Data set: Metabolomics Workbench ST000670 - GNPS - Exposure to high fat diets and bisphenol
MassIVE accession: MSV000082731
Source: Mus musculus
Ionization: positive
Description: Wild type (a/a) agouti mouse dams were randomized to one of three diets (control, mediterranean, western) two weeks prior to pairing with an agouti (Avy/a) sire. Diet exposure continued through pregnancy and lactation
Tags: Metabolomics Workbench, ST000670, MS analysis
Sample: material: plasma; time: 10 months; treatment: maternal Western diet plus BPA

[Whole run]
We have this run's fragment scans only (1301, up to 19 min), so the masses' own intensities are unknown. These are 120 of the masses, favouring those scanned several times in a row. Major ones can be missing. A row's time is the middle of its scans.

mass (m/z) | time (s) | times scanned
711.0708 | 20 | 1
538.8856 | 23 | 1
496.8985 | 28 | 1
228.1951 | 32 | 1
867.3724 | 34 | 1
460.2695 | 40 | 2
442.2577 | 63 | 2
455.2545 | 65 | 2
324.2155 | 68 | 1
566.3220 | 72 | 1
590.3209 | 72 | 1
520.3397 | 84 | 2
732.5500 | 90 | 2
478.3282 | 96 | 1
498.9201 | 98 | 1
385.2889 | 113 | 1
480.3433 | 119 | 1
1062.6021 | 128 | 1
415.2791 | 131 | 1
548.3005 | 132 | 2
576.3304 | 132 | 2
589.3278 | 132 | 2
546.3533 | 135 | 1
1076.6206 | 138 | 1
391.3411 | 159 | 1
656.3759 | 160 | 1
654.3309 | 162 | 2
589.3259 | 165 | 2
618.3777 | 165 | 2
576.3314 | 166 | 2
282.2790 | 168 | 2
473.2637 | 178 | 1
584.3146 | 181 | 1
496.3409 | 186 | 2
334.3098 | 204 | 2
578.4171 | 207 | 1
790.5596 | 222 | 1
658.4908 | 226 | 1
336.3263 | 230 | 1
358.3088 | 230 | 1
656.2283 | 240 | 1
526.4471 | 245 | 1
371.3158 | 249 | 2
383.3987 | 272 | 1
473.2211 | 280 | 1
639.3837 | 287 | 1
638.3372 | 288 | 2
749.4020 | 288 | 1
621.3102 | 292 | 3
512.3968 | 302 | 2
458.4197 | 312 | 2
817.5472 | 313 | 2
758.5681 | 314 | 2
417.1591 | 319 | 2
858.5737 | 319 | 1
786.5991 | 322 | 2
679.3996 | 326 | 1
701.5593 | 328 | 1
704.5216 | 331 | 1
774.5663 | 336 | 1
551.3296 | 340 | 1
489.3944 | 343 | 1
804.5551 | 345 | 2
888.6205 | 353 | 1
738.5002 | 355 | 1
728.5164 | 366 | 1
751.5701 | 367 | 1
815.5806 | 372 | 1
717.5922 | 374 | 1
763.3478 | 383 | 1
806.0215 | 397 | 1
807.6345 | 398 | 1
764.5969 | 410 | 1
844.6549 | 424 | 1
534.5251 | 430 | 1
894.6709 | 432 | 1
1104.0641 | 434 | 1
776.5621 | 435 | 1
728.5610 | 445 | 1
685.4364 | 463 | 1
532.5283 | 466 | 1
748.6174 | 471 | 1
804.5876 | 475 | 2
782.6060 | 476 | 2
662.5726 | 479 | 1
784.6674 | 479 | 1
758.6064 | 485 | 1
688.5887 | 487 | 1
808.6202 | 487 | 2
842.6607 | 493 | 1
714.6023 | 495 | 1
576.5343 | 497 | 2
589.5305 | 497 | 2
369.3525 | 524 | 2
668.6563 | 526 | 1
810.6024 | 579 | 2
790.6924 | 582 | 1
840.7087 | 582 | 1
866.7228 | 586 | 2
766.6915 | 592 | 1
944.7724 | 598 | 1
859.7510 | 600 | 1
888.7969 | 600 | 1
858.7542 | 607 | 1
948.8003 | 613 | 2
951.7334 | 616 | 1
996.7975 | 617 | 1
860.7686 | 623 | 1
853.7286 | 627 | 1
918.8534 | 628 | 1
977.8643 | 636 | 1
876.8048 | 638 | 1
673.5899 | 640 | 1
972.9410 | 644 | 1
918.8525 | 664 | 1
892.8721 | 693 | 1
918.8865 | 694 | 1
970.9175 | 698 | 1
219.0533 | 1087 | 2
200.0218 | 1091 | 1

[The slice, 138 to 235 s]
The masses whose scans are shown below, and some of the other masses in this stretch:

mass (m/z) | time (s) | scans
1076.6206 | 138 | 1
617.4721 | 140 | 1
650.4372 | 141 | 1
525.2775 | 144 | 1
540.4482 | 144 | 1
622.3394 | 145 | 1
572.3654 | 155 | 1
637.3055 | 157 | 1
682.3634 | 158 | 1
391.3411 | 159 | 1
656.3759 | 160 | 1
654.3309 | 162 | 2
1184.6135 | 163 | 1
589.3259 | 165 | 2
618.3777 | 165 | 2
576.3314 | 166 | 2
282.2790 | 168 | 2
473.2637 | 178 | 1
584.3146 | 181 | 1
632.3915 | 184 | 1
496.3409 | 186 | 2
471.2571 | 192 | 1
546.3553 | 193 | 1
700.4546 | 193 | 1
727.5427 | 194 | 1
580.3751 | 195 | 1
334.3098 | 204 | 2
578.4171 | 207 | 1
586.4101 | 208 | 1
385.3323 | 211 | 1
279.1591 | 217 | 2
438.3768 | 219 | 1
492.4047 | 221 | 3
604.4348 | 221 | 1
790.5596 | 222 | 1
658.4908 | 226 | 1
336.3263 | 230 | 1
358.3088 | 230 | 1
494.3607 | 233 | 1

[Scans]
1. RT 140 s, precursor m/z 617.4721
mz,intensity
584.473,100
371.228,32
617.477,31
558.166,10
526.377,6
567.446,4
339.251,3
Ion formula probably C36H66NaO6+. Another ion of the same compound would help confirm this.

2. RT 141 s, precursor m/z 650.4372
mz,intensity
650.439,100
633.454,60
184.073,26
Ion formula probably C33H65NO9P+.

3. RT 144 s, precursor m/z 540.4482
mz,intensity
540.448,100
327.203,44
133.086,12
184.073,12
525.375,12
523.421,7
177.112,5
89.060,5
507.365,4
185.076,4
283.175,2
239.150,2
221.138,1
Likely formula C28H58O8 ([M+NH4]+, ion C28H62NO8+). Estimated probability 0.84.
Chance of each structure for C28H58O8 [M+NH4]+: CCCCCCCCCCCCCCOCCOCCOCCOCCOCCOCCOCCO 0.26 | CCCCCCCCCCCCC(C)OCCOCCOCCOCCOCCOCCOCCO (in silico) 0.06 | none of these 0.68
Peaks: m/z 327.203 C14H31O8+ | m/z 523.421 C28H59O8+ | m/z 540.448 precursor

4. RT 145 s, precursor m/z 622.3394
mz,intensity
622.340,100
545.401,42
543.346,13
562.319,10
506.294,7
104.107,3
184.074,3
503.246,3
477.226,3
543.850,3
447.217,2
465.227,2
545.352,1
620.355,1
Mass differences fit C2H4O2 to 562.319. Low-mass fragments fit 104.107 C5H14NO+.

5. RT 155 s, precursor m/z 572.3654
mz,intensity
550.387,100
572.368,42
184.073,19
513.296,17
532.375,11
Composition C28H56NNaO7P+; not identified further. Some main peaks are unassigned, so the spectrum may be mixed.

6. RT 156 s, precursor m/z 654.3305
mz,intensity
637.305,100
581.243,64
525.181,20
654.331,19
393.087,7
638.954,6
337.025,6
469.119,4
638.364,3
[M+NH4]+ of C33H50O8P2; best candidate, uncertain: CC(C)(C)c1ccc(OP2(=O)OCC3(CO2)COP(=O)(Oc2ccc(C(C)(C)C)cc2C(C)(C)C)OC3)c(C(C)(C)C)c1. Estimated probability 0.63.
Chance of each structure for C33H50O8P2 [M+NH4]+: CC(C)(C)c1ccc(OP2(=O)OCC3(CO2)COP(=O)(Oc2ccc(C(C)(C)C)cc2C(C)(C)C)OC3)c(C(C)(C)C)c1 0.63 | none of these 0.37
Peaks: m/z 393.087 C15H23O8P2+ | m/z 469.119 C21H27O8P2+ | m/z 525.181 C25H35O8P2+ | m/z 581.243 C29H43O8P2+ | m/z 637.305 C33H51O8P2+ | m/z 654.331 precursor

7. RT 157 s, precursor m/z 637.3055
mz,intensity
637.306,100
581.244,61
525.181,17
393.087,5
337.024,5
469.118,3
Comes out with scan 6, and the two masses fit one molecule, C33H50O8P2, as [M+NH4]+ there and [M+H]+ here. That would make the ion C33H51O8P2+.
Peaks: m/z 393.087 C15H23O8P2+ | m/z 469.118 C21H27O8P2+ | m/z 525.181 C25H35O8P2+ | m/z 581.244 C29H43O8P2+ | m/z 637.306 precursor

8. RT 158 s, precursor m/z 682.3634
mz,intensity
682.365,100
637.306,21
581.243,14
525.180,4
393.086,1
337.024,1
Mass differences fit C2H7N to 637.306. Ranked ion formulas (unconfirmed): C31H56NO15+, score 0.31.

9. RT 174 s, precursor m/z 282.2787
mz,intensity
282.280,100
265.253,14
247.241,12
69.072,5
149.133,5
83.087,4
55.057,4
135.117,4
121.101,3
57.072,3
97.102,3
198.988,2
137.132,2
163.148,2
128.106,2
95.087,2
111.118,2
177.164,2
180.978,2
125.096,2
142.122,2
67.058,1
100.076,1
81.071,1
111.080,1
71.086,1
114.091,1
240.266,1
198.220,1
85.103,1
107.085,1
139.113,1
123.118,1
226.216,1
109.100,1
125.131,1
Composition C18H36NO+; not identified further. Estimated probability 1.00. Likely class: Fatty Acyls.
Peaks: m/z 71.086 C5H11+ | m/z 81.071 C6H9+ | m/z 97.102 C7H13+ | m/z 100.076 C5H10NO+ | m/z 107.085 C8H11+ | m/z 109.100 C8H13+ | m/z 111.080 C7H11O+ | m/z 114.091 C6H12NO+ | m/z 121.101 C9H13+ | m/z 123.118 C9H15+ | m/z 125.096 C8H13O+ | m/z 128.106 C7H14NO+ | m/z 135.117 C10H15+ | m/z 137.132 C10H17+ | m/z 142.122 C8H16NO+ | m/z 149.133 C11H17+ | m/z 226.216 C14H28NO+ | m/z 247.241 C18H31+ | m/z 265.253 C18H33O+ | m/z 282.280 precursor

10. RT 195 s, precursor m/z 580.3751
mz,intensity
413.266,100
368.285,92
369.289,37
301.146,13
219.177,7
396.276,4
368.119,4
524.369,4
[M+H]+ of C34H49N3O5; best candidate, uncertain: Cn1c(=O)n(Cc2cc(C(C)(C)C)c(O)c(C(C)(C)C)c2)c(=O)n(Cc2cc(C(C)(C)C)c(O)c(C(C)(C)C)c2)c1=O. Another ion of the same compound would help confirm this. Estimated probability 0.59.
Peaks: m/z 301.146 C21H19NO+• | m/z 396.276 C22H38NO5+ | m/z 413.266 C24H35N3O3+•

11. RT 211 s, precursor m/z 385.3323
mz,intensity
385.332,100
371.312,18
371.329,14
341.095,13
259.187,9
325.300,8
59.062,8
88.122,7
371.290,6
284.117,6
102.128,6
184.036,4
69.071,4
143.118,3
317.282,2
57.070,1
Low-mass fragments fit 102.128 C6H16N+, 69.071 C5H9+.

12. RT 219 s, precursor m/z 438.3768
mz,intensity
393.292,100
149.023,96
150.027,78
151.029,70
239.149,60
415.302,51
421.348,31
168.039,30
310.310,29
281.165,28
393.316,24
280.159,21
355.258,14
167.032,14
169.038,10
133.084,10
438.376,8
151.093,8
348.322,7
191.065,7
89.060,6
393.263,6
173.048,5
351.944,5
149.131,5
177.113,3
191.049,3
Ion formula probably C23H52NO6+. This spectrum alone may not be enough to confirm it. Some main peaks are unassigned, so the spectrum may be mixed.

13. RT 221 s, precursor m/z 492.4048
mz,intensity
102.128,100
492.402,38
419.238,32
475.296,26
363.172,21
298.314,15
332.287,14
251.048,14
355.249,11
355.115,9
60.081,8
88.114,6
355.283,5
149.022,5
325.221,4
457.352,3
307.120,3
Ion formula probably C30H54NO4+. A better scan would help confirm this.

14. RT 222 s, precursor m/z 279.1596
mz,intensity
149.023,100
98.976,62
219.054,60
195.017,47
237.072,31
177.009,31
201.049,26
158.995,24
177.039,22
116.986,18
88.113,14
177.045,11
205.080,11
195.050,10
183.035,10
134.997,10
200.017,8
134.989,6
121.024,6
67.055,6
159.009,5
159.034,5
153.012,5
Composition C16H23O4+; not identified further. Possibly formed in the source. Some main peaks are unassigned, so the spectrum may be mixed.

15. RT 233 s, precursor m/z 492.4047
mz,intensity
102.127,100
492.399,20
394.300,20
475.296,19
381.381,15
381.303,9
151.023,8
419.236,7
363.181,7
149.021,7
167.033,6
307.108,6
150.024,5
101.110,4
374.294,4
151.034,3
Ion formula probably C30H54NO4+. A better scan would help confirm this. Estimated probability 0.77.
Peaks: m/z 102.127 C6H16N+ | m/z 167.033 C8H7O4+ | m/z 381.303 C23H41O4+ | m/z 492.399 precursor

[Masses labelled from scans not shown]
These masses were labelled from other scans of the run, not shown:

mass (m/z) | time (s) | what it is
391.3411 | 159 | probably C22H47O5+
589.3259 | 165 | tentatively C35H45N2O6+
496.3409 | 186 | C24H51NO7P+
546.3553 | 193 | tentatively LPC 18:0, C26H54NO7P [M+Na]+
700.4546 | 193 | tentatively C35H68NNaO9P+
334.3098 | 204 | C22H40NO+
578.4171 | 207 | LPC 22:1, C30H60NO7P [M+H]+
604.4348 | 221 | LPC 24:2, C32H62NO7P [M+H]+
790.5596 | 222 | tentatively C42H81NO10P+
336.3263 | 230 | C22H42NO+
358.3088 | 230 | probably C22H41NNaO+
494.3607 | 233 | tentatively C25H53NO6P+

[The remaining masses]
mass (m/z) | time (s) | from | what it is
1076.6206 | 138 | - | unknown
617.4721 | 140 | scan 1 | tentatively C36H66NaO6+
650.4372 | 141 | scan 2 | tentatively C33H65NO9P+
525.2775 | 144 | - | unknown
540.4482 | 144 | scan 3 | probably C28H58O8 [M+NH4]+, in a PEG-type series, so probably a contaminant
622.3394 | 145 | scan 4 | unknown
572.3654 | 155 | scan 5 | probably C28H56NNaO7P+ (the spectrum may be mixed)
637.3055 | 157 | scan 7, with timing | probably [M+H]+ of the molecule that gives 654.3309 (C33H50O8P2), usually a lab contaminant
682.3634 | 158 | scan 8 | unknown
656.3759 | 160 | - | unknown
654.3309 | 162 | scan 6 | tentatively CC(C)(C)c1ccc(OP2(=O)OCC3(CO2)COP(=O)(Oc2ccc(C(C)(C)C)cc2C(C)(C)C)OC3)c(C(C)(C)C)c1, C33H50O8P2 [M+NH4]+, usually a lab contaminant
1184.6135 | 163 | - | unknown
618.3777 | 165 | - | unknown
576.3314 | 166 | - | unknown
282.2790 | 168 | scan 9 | C18H36NO+
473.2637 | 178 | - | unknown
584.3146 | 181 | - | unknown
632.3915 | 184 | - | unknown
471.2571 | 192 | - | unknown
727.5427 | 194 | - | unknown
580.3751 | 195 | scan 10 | tentatively Cn1c(=O)n(Cc2cc(C(C)(C)C)c(O)c(C(C)(C)C)c2)c(=O)n(Cc2cc(C(C)(C)C)c(O)c(C(C)(C)C)c2)c1=O, C34H49N3O5 [M+H]+, usually a lab contaminant
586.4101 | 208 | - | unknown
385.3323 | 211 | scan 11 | unknown
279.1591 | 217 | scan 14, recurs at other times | probably C16H23O4+ (the spectrum may be mixed) (perhaps background, or a peak's tail)
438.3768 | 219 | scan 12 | tentatively C23H52NO6+ (the spectrum may be mixed)
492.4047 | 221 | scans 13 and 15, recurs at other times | tentatively C30H54NO4+ (perhaps background, or a peak's tail)
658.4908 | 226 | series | likely a PEG-type polymer or detergent, in a series 44.026 Da apart in neutral mass

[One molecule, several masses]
- At 162 s, 2 masses probably come from one molecule, tentatively CC(C)(C)c1ccc(OP2(=O)OCC3(CO2)COP(=O)(Oc2ccc(C(C)(C)C)cc2C(C)(C)C)OC3)c(C(C)(C)C)c1 (C33H50O8P2), usually a lab contaminant: 654.3309 [M+NH4]+ and 637.3055 [M+H]+.